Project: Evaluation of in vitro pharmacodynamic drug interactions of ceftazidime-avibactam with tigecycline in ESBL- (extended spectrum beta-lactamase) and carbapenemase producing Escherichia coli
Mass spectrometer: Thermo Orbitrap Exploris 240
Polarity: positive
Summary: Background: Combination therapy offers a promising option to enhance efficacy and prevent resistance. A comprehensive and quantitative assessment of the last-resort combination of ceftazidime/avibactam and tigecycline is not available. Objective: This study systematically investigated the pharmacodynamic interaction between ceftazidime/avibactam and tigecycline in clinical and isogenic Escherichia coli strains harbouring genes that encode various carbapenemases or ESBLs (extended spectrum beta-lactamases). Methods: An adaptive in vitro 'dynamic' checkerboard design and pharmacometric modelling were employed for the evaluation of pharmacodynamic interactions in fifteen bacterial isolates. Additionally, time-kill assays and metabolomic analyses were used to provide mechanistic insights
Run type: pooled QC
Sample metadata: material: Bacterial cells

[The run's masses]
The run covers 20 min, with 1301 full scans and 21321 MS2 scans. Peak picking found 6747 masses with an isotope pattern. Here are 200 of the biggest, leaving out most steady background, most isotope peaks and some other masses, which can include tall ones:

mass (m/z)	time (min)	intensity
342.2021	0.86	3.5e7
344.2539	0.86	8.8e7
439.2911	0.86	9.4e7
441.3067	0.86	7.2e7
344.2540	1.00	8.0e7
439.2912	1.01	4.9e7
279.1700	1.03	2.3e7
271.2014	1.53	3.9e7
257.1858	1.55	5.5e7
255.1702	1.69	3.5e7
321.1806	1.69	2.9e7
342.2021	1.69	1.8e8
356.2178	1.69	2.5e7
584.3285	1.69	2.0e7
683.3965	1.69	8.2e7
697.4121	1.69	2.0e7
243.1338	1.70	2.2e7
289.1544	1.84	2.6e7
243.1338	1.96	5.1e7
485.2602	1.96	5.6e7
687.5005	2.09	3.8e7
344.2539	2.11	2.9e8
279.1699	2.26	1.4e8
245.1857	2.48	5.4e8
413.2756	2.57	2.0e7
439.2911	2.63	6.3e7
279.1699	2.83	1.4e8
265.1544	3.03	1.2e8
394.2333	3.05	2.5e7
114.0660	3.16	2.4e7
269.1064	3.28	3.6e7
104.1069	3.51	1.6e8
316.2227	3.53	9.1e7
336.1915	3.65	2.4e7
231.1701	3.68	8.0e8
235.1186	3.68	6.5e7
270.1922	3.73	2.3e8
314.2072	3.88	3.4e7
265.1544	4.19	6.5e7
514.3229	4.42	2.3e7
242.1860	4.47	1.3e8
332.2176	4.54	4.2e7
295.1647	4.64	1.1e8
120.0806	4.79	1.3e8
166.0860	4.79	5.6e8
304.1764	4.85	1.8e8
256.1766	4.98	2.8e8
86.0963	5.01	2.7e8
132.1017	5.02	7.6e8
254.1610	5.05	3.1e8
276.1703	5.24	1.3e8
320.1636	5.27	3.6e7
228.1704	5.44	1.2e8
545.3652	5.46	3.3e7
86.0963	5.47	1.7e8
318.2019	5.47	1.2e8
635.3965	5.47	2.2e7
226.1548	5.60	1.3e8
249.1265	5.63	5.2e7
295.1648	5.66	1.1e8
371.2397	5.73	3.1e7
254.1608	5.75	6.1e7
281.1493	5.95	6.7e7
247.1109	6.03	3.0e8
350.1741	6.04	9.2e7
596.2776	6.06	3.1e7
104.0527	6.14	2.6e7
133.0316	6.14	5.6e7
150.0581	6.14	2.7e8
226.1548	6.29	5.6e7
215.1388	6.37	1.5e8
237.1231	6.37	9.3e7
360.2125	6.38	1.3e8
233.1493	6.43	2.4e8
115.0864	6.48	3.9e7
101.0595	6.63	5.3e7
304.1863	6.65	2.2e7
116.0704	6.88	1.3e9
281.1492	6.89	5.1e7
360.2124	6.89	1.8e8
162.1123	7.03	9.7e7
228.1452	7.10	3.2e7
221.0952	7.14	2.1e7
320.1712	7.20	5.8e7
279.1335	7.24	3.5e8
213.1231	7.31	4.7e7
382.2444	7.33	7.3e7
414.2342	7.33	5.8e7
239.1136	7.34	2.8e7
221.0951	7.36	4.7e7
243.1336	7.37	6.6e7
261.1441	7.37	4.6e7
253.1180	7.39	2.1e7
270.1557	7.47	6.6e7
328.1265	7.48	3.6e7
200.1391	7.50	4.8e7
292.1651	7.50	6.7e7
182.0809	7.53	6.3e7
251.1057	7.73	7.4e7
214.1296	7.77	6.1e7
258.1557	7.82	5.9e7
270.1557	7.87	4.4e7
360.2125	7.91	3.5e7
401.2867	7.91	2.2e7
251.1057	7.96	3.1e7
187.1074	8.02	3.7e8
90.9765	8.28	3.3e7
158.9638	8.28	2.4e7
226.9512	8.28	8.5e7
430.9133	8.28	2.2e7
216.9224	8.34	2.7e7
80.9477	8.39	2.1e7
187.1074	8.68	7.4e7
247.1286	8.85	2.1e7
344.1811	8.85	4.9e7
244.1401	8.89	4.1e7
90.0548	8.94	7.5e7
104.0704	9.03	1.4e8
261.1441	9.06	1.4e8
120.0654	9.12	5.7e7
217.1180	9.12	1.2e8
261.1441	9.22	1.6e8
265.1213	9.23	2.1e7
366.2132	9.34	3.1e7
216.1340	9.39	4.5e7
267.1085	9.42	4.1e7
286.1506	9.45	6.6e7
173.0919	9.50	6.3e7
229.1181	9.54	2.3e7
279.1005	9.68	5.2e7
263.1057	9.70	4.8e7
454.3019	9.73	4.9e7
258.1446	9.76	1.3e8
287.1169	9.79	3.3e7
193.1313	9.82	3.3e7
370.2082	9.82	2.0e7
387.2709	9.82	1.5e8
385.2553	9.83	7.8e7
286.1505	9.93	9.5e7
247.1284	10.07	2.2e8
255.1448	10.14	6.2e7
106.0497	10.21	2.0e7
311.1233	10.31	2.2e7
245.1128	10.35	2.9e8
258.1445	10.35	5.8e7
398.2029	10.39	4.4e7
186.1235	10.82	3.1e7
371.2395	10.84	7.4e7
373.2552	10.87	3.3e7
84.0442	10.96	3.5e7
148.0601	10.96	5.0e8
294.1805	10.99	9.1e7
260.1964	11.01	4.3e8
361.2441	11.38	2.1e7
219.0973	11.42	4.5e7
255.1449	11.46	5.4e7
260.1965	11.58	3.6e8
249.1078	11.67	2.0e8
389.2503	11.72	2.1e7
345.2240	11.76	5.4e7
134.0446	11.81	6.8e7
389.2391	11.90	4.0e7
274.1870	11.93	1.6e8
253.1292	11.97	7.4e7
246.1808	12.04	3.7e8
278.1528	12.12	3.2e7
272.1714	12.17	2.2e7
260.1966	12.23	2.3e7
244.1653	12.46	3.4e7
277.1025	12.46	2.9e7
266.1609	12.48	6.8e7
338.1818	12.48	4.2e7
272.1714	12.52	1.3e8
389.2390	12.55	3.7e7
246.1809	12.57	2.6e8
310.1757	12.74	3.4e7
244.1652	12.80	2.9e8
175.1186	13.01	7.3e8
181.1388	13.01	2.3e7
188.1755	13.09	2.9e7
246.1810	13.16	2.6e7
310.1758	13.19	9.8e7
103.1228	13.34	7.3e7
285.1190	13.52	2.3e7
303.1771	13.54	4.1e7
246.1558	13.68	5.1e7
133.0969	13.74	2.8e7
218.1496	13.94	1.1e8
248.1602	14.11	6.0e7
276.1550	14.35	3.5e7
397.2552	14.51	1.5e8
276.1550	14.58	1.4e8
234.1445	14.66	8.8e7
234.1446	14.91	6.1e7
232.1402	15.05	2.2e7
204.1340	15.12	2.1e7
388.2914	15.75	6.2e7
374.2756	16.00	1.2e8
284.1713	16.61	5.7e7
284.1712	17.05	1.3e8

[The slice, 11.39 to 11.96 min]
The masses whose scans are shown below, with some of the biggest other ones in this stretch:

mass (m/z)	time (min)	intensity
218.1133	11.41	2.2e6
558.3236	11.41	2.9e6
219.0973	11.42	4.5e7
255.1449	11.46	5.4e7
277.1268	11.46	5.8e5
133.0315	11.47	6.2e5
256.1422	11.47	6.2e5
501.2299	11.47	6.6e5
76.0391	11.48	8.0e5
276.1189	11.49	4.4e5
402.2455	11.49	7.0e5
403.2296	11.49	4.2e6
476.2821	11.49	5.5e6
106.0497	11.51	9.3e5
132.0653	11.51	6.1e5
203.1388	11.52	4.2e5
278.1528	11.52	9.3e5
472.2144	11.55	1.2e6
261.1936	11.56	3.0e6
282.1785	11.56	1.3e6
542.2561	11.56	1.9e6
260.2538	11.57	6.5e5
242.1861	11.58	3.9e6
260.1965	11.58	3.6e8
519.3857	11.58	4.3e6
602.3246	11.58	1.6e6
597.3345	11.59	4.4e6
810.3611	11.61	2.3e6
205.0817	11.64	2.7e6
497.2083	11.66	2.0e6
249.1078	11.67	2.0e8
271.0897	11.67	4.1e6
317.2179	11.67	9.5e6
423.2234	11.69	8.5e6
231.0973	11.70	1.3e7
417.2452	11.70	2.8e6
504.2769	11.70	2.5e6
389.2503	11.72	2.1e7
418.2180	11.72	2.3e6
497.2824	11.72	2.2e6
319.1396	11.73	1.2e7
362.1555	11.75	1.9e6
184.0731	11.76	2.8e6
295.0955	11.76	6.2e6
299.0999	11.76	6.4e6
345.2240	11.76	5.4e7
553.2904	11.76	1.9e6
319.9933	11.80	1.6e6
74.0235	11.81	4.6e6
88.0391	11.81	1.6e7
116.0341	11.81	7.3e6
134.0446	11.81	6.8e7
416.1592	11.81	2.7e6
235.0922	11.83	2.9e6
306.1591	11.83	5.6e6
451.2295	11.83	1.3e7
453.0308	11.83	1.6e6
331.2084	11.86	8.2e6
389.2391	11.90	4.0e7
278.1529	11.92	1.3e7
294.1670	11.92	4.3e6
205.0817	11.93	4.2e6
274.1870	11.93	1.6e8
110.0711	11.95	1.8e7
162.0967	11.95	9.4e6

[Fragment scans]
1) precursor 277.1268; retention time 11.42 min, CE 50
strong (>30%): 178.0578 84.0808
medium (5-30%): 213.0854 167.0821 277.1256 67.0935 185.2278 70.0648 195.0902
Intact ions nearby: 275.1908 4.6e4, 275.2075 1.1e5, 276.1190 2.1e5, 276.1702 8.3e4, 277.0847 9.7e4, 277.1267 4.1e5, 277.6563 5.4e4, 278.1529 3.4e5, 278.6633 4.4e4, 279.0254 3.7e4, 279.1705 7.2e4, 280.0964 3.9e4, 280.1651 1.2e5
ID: Ion C11H18N4NaO3+, likely [M+Na]+ of C11H18N4O3; structure open. Confidence 0.88. Class: Carboxylic acids and derivatives. This ion alone may not settle the call.
Peak formulas, by exact mass: m/z 70.0648 C4H8N+ | m/z 84.0808 C5H10N+ | m/z 167.0821 C8H11N2O2+ | m/z 178.0578 C6H9N3NaO2+ loss of C5H9NO | m/z 277.1256 C11H18N4NaO3+ (precursor)

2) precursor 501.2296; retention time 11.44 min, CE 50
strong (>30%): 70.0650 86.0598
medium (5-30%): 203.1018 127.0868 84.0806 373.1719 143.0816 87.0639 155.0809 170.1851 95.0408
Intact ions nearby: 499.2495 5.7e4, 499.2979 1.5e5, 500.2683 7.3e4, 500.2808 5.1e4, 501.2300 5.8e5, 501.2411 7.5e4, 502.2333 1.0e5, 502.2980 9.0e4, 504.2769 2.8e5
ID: Ion C20H33N6O9+, likely [M+H]+ of C20H32N6O9; structure open. Confidence 0.77.
Peak formulas, by exact mass: m/z 70.0650 C4H8N+ | m/z 84.0806 C5H10N+ | m/z 86.0598 C4H8NO+ | m/z 127.0868 C6H11N2O+ | m/z 143.0816 C6H11N2O2+ | m/z 155.0809 C7H11N2O2+ | m/z 203.1018 C8H15N2O4+ | m/z 373.1719 C15H25N4O7+

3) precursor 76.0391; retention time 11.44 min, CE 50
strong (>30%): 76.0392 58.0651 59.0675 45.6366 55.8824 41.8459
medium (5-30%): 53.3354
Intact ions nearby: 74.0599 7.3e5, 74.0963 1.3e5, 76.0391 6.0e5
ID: Ion formula probably C2H6NO2+. Possibly formed in the source. Some main peaks are unassigned, so the spectrum may be mixed.

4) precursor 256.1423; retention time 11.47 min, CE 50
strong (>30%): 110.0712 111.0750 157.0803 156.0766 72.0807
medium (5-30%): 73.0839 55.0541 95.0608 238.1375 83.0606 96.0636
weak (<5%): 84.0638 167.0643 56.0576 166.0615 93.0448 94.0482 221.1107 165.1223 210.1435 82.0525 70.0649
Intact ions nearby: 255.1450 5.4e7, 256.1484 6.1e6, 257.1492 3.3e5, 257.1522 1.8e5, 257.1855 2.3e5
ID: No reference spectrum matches. No formula scored well. By mass alone: 110.0712 C5H8N3+, 83.0606 C4H7N2+, 72.0807 C4H10N+, 55.0541 C4H7+. The spectrum may be mixed.

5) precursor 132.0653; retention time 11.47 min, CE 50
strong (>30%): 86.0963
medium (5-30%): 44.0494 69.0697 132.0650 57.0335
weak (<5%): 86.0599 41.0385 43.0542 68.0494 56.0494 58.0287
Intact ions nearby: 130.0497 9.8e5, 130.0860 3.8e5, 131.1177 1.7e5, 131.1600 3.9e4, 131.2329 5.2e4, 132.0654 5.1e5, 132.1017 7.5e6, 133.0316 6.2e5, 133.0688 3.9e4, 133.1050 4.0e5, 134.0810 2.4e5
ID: Composition C5H10NO3+; not identified further. Some main peaks are unassigned, so the spectrum may be mixed. The spectrum may be mixed.

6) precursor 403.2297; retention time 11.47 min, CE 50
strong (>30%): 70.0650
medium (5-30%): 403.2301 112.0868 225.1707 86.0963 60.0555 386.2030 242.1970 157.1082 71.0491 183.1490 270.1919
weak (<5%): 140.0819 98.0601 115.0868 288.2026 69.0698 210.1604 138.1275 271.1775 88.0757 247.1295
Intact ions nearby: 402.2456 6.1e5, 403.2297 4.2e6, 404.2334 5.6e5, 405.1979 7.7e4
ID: Tentatively Arg-Ile-Asp, CCC(C)C(NC(=O)C(N)CCCN=C(N)N)C(=O)NC(CC(=O)O)C(=O)O or a related isomer (C16H30N6O6, [M+H]+). Confidence 0.52. Class: Polypeptides.
Structure candidates for C16H30N6O6 [M+H]+, most likely first: Arg-Ile-Asp, CCC(C)C(NC(=O)C(N)CCCN=C(N)N)C(=O)NC(CC(=O)O)C(=O)O, p=0.27 | Arg-Leu-Asp, CC(C)CC(NC(=O)C(N)CCCN=C(N)N)C(=O)NC(CC(=O)O)C(=O)O, p=0.06 | none of these, p=0.67
Peak formulas, by exact mass: m/z 70.0650 C4H8N+ | m/z 71.0491 C4H7O+ | m/z 86.0963 C5H12N+ | m/z 98.0601 C5H8NO+ | m/z 112.0868 C5H10N3+ | m/z 140.0819 C6H10N3O+ | m/z 157.1082 C6H13N4O+ | m/z 183.1490 C10H19N2O+ | m/z 225.1707 C11H21N4O+ | m/z 242.1970 C11H24N5O+ | m/z 270.1919 C12H24N5O2+ | m/z 386.2030 C16H28N5O6+ loss of NH3 | m/z 403.2301 C16H31N6O6+ (precursor)

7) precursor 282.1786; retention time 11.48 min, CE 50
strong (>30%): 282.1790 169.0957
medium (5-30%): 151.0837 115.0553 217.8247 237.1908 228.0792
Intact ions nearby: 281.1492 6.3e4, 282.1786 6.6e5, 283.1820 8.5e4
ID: Composition C12H25N3NaO3+; not identified further. This scan alone may not settle the call.

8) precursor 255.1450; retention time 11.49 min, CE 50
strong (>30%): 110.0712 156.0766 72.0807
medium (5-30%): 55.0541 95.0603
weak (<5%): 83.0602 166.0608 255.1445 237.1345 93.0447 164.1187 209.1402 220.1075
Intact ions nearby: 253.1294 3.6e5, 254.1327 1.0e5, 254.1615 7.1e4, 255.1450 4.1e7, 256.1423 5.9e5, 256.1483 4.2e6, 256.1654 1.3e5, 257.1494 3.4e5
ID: Elutes with scan 1, and the two masses fit one molecule, C11H18N4O3, as [M+Na]+ there and [M+H]+ here. [M+H]+ of C11H18N4O3; probably valylhistidine, CC(C)C(N)C(=O)NC(Cc1cnc[nH]1)C(=O)O or a near isomer. Confidence 0.73. Class: Carboxylic acids and derivatives.
Peak formulas, by exact mass: m/z 55.0541 C4H7+ | m/z 72.0807 C4H10N+ | m/z 83.0602 C4H7N2+ | m/z 95.0603 C5H7N2+ | m/z 110.0712 C5H8N3+ | m/z 156.0766 C6H10N3O2+ loss of C5H9NO | m/z 255.1445 C11H19N4O3+ (precursor)

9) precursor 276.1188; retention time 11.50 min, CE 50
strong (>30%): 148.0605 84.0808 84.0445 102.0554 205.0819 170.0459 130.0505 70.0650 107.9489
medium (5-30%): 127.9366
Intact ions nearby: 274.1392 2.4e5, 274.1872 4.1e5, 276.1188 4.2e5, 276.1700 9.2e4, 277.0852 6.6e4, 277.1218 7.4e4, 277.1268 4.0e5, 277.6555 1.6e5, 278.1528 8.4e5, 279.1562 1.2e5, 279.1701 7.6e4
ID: Ion C10H18N3O6+, likely [M+H]+ of C10H17N3O6; structure open. Confidence 0.84.
Peak formulas, by exact mass: m/z 70.0650 C4H8N+ | m/z 84.0445 C4H6NO+ | m/z 84.0808 C5H10N+ | m/z 102.0554 C4H8NO2+ | m/z 130.0505 C5H8NO3+ | m/z 148.0605 C5H10NO4+ | m/z 205.0819 C7H13N2O5+ loss of C3H5NO

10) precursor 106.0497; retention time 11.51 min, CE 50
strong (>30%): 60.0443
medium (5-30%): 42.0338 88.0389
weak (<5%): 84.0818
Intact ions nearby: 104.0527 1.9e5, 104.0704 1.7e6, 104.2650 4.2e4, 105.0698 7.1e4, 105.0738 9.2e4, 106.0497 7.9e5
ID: Likely SERINE, NC(CO)C(=O)O (C3H7NO3, [M+H]+). Confidence 0.72. Class: Carboxylic acids and derivatives.
Structure candidates for C3H7NO3 [M+H]+, most likely first: SERINE, NC(CO)C(=O)O, p=0.72 | none of these, p=0.28
Peak formulas, by exact mass: m/z 42.0338 C2H4N+ loss of CH2O2 + H2O | m/z 60.0443 C2H6NO+ loss of CH2O2 | m/z 88.0389 C3H6NO2+ loss of H2O

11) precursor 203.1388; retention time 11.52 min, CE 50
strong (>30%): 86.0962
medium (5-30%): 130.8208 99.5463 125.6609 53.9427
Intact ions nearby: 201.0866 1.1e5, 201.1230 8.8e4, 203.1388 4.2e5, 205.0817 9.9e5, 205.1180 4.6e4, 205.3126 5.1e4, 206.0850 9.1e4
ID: Ion C9H19N2O3+, likely [M+H]+ of C9H18N2O3; structure open. This scan alone may not settle the call. Confidence 0.93.
Structure candidates for C9H18N2O3 [M+H]+, most likely first: Ala-Ile, CCC(C)C(NC(=O)C(C)N)C(=O)O, p=0.22 | Ala-Leu, CC(C)CC(NC(=O)C(C)N)C(=O)O, p=0.04 | none of these, p=0.74
Peak formulas, by exact mass: m/z 86.0962 C5H12N+

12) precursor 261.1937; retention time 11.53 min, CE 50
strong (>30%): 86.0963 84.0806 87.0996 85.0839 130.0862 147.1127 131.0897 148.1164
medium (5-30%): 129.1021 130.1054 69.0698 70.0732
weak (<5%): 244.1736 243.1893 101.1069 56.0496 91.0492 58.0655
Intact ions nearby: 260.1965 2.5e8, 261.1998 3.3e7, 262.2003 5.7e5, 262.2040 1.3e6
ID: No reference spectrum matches. No formula scored well. By mass alone: 147.1127 C6H15N2O2+, 130.0862 C6H12NO2+, 129.1021 C6H13N2O+, 86.0963 C5H12N+, 84.0806 C5H10N+, 69.0698 C5H9+. The spectrum may be mixed.

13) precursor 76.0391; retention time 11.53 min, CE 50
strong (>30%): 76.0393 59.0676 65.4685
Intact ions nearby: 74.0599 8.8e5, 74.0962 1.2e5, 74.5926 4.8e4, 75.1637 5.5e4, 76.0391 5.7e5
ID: Ion formula probably C2H6NO2+. This scan alone may not settle the call.

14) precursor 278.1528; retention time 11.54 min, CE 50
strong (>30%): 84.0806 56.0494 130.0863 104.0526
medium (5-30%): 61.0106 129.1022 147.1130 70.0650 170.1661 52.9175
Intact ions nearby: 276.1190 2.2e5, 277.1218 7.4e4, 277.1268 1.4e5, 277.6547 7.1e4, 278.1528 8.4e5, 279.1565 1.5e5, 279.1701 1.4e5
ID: Tentatively methionyllysine, CSCCC(N)C(=O)NC(CCCCN)C(=O)O or a related isomer (C11H23N3O3S, [M+H]+). Confidence 0.66.
Peak formulas, by exact mass: m/z 56.0494 C3H6N+ | m/z 61.0106 C2H5S+ | m/z 70.0650 C4H8N+ | m/z 84.0806 C5H10N+ | m/z 104.0526 C4H10NS+ | m/z 129.1022 C6H13N2O+ | m/z 130.0863 C6H12NO2+ | m/z 147.1130 C6H15N2O2+

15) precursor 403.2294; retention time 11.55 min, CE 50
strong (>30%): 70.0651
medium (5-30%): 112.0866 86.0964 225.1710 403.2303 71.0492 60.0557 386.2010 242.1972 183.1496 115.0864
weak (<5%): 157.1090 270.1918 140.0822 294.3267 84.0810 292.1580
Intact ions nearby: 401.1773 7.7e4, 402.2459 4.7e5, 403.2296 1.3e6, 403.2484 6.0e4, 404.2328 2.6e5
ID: Tentatively Arg-Ile-Asp, CCC(C)C(NC(=O)C(N)CCCN=C(N)N)C(=O)NC(CC(=O)O)C(=O)O or a related isomer (C16H30N6O6, [M+H]+). Confidence 0.52.
Structure candidates for C16H30N6O6 [M+H]+, most likely first: Arg-Ile-Asp, CCC(C)C(NC(=O)C(N)CCCN=C(N)N)C(=O)NC(CC(=O)O)C(=O)O, p=0.27 | Arg-Leu-Asp, CC(C)CC(NC(=O)C(N)CCCN=C(N)N)C(=O)NC(CC(=O)O)C(=O)O, p=0.06 | none of these, p=0.67
Peak formulas, by exact mass: m/z 70.0651 C4H8N+ | m/z 71.0492 C4H7O+ | m/z 86.0964 C5H12N+ | m/z 112.0866 C5H10N3+ | m/z 115.0864 C5H11N2O+ | m/z 157.1090 C6H13N4O+ | m/z 183.1496 C10H19N2O+ | m/z 225.1710 C11H21N4O+ | m/z 242.1972 C11H24N5O+ | m/z 270.1918 C12H24N5O2+ | m/z 403.2303 C16H31N6O6+ (precursor)

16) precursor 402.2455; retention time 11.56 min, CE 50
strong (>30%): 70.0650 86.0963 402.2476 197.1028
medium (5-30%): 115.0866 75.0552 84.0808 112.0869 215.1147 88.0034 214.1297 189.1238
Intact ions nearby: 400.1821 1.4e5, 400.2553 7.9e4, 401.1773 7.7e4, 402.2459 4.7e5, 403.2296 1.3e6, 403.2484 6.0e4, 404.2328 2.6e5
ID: Ion C16H32N7O5+, likely [M+H]+ of C16H31N7O5; structure open. Confidence 0.88.
Peak formulas, by exact mass: m/z 70.0650 C4H8N+ | m/z 75.0552 C2H7N2O+ | m/z 84.0808 C5H10N+ | m/z 86.0963 C5H12N+ | m/z 88.0034 C2H2NO3+ | m/z 112.0869 C5H10N3+ | m/z 115.0866 C5H11N2O+ | m/z 189.1238 C8H17N2O3+ | m/z 197.1028 C8H13N4O2+ | m/z 214.1297 C8H16N5O2+ | m/z 402.2476 C16H32N7O5+ (precursor)

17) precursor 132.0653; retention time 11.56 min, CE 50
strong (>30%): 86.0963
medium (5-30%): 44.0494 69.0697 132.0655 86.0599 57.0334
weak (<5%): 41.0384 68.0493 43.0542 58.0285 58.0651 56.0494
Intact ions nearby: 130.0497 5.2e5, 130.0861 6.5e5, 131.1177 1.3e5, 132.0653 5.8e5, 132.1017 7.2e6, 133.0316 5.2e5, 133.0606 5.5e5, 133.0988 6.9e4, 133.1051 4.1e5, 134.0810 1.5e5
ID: Composition C5H10NO3+; not identified further. Some main peaks are unassigned, so the spectrum may be mixed. The spectrum may be mixed.

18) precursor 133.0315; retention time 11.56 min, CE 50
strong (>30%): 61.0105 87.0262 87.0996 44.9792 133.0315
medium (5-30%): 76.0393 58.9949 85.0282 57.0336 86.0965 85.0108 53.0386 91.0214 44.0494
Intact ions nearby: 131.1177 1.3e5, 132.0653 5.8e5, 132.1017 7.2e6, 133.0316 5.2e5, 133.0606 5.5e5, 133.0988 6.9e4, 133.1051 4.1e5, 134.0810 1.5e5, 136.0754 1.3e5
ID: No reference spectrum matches. No formula scored well. Losses from the precursor: CH2O2 to 87.0262. By mass alone: 85.0282 C4H5O2+, 57.0336 C3H5O+, 53.0386 C4H5+. The spectrum may be mixed.

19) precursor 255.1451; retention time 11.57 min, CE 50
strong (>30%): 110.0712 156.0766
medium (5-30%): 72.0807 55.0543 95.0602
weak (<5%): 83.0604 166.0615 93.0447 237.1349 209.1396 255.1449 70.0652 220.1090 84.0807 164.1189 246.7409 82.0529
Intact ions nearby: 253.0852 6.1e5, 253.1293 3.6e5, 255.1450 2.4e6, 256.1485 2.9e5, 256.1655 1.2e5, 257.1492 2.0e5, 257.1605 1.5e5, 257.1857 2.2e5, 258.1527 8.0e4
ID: Appears at about the same time as scan 1, and together they fit one molecule, C11H18N4O3, as [M+Na]+ there and [M+H]+ here. [M+H]+ of C11H18N4O3; probably valylhistidine, CC(C)C(N)C(=O)NC(Cc1cnc[nH]1)C(=O)O or a near isomer. Confidence 0.73. Class: Carboxylic acids and derivatives.
Peak formulas, by exact mass: m/z 55.0543 C4H7+ | m/z 72.0807 C4H10N+ | m/z 83.0604 C4H7N2+ | m/z 95.0602 C5H7N2+ | m/z 110.0712 C5H8N3+ | m/z 156.0766 C6H10N3O2+ loss of C5H9NO | m/z 166.0615 C7H8N3O2+ loss of C4H11NO | m/z 255.1449 C11H19N4O3+ (precursor)

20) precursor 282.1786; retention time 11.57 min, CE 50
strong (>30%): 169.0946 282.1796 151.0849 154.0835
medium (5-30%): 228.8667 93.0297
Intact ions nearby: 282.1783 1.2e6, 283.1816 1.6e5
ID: Ion formula probably C12H25N3NaO3+. Confidence 0.71. Class: Carboxylic acids and derivatives.
Peak formulas, by exact mass: m/z 151.0849 C6H12N2NaO+ | m/z 154.0835 C6H13NNaO2+ | m/z 169.0946 C6H14N2NaO2+ | m/z 282.1796 C12H25N3NaO3+ (precursor)

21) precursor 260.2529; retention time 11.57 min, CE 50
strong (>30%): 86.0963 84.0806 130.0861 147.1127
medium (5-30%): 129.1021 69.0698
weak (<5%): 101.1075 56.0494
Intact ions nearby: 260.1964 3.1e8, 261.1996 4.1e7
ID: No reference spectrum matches. No formula scored well. The spectrum may be mixed.

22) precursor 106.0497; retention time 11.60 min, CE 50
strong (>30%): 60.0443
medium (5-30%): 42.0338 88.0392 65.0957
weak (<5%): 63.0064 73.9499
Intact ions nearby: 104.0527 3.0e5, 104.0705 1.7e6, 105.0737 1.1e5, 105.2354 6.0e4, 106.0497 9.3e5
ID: Likely SERINE, NC(CO)C(=O)O (C3H7NO3, [M+H]+). Confidence 0.72. Class: Carboxylic acids and derivatives.
Structure candidates for C3H7NO3 [M+H]+, most likely first: SERINE, NC(CO)C(=O)O, p=0.72 | none of these, p=0.28
Peak formulas, by exact mass: m/z 42.0338 C2H4N+ loss of CH2O2 + H2O | m/z 60.0443 C2H6NO+ loss of CH2O2 | m/z 88.0392 C3H6NO2+ loss of H2O

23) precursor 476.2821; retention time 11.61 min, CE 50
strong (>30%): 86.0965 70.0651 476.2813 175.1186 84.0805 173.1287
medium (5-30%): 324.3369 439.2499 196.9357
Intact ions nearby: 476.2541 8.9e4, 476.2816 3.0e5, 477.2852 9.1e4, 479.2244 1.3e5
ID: Ion C19H38N7O7+, likely [M+H]+ of C19H37N7O7; structure open. Confidence 0.78.
Peak formulas, by exact mass: m/z 70.0651 C4H8N+ | m/z 84.0805 C5H10N+ | m/z 86.0965 C5H12N+ | m/z 173.1287 C8H17N2O2+ | m/z 175.1186 C6H15N4O2+ | m/z 476.2813 C19H38N7O7+ (precursor)

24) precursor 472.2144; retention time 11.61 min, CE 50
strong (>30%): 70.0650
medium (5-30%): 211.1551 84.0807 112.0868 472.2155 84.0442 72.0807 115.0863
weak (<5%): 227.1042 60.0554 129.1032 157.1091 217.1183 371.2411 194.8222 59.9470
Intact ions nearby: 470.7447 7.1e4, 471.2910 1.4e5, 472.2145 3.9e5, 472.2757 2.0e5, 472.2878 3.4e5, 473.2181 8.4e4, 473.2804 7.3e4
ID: Ion C18H30N7O8+, likely [M+H]+ of C18H29N7O8; structure open. Confidence 0.92. Class: Polypeptides. This scan alone may not settle the call. The spectrum may be mixed.
Structure candidates for C18H29N7O8 [M+H]+, most likely first: N=C(N)NCCCC(NC(=O)C1CCC(=O)N1)C(=O)NCC(=O)NC(CCC(=O)O)C(=O)O (in silico), p=0.14 | none of these, p=0.86
Peak formulas, by exact mass: m/z 70.0650 C4H8N+ | m/z 72.0807 C4H10N+ | m/z 84.0442 C4H6NO+ | m/z 84.0807 C5H10N+ | m/z 112.0868 C5H10N3+ | m/z 115.0863 C5H11N2O+ | m/z 157.1091 C6H13N4O+ | m/z 211.1551 C10H19N4O+ | m/z 217.1183 C9H17N2O4+ | m/z 227.1042 C11H11N6+ | m/z 472.2155 C18H30N7O8+ (precursor)

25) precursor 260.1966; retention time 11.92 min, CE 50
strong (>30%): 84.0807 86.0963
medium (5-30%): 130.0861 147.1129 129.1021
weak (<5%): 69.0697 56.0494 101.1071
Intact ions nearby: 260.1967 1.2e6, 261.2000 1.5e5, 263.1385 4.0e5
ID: Neutral formula C12H25N3O3 ([M+H]+); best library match H-Lys-Leu-OH, SMILES CC(C)CC(NC(=O)C(N)CCCCN)C(=O)O. The isomer isoleucyl-lysine (CCC(C)C(N)C(=O)NC(CCCCN)C(=O)O) fits about as well. (Organic acids and derivatives > Carboxylic acids and derivatives).
Peak formulas, by exact mass: m/z 56.0494 C3H6N+ | m/z 84.0807 C5H10N+ | m/z 86.0963 C5H12N+ | m/z 101.1071 C5H13N2+ | m/z 129.1021 C6H13N2O+ | m/z 130.0861 C6H12NO2+ | m/z 147.1129 C6H15N2O2+

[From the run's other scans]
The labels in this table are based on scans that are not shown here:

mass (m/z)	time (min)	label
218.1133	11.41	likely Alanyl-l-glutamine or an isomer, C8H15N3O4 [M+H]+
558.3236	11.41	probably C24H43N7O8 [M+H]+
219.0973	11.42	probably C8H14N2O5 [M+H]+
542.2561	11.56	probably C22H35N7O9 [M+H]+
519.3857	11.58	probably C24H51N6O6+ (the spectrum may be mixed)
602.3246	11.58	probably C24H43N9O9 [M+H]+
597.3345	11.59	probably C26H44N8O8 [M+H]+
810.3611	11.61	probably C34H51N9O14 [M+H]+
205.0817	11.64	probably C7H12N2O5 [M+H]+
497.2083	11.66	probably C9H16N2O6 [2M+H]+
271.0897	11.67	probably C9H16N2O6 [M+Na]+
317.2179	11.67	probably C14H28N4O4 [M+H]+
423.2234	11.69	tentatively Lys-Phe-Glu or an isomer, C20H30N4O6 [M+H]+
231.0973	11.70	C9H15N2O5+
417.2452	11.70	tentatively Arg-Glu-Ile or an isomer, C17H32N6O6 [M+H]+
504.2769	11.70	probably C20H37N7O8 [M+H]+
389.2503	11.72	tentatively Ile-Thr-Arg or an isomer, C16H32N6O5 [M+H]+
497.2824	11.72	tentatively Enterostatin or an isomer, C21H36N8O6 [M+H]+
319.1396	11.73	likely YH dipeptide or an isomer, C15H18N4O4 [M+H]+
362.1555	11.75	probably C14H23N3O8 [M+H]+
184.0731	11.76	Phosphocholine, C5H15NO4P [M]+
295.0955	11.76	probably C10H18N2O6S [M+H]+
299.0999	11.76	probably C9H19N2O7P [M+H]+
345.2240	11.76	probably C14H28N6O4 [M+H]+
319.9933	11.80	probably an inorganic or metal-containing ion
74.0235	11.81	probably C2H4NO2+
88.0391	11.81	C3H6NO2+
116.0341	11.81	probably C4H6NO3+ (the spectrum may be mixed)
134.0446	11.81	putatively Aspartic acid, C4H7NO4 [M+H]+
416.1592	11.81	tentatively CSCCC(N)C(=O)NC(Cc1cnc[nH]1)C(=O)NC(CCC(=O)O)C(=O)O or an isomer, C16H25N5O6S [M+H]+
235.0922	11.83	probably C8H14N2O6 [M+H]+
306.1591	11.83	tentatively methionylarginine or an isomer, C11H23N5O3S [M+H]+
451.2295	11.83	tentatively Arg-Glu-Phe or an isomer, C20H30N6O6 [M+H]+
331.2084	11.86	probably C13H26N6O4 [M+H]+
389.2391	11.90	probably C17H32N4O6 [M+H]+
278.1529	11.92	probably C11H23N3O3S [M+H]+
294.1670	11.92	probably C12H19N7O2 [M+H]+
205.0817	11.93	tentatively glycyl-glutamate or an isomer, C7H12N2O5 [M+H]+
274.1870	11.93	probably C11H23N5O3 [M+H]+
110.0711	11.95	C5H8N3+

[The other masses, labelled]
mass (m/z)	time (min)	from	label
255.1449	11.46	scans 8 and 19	likely valylhistidine or an isomer, C11H18N4O3 [M+H]+
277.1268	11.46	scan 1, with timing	probably [M+Na]+ of the molecule that gives 255.1449 (likely valylhistidine or an isomer)
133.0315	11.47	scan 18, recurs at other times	no label (perhaps background, or a peak's tail)
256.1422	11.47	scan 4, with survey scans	probably an isotope peak of 255.1449
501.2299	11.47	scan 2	probably C20H32N6O9 [M+H]+
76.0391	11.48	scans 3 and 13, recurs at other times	tentatively C2H6NO2+ (the spectrum may be mixed) (perhaps background, or a peak's tail)
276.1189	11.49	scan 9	probably C10H17N3O6 [M+H]+
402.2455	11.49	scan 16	probably C16H31N7O5 [M+H]+
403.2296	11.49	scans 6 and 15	tentatively Arg-Ile-Asp or an isomer, C16H30N6O6 [M+H]+
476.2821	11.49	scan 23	probably C19H37N7O7 [M+H]+
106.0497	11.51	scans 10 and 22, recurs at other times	likely SERINE, C3H7NO3 [M+H]+ (perhaps background, or a peak's tail)
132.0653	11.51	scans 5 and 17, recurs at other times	probably C5H10NO3+ (the spectrum may be mixed) (perhaps background, or a peak's tail)
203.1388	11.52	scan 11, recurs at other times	probably C9H18N2O3 [M+H]+ (perhaps background, or a peak's tail)
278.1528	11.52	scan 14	tentatively methionyllysine or an isomer, C11H23N3O3S [M+H]+
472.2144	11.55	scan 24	probably C18H29N7O8 [M+H]+ (the spectrum may be mixed)
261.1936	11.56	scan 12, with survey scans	probably an isotope peak of 260.1965
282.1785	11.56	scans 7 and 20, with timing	probably [M+Na]+ of the molecule that gives 260.1965 (putatively H-Lys-Leu-OH or an isomer)
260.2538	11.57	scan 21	no label
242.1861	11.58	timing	probably [M+H-H2O]+ of the molecule that gives 260.1965 (putatively H-Lys-Leu-OH or an isomer)
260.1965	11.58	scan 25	putatively H-Lys-Leu-OH or an isomer, C12H25N3O3 [M+H]+
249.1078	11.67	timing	probably [M+H]+ of the molecule that gives 271.0897 (C9H16N2O6)
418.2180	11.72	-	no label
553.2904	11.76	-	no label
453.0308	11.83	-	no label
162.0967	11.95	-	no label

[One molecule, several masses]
- At 11.46 min, 2 masses probably come from one molecule, likely valylhistidine or an isomer (C11H18N4O3): 255.1449 [M+H]+ and 277.1268 [M+Na]+.
- At 11.58 min, 3 masses probably come from one molecule, putatively H-Lys-Leu-OH or an isomer (C12H25N3O3): 260.1965 [M+H]+, 282.1785 [M+Na]+ and 242.1861 [M+H-H2O]+.
- At 11.67 min, 2 masses probably come from one molecule, C9H16N2O6: 271.0897 [M+Na]+ and 249.1078 [M+H]+.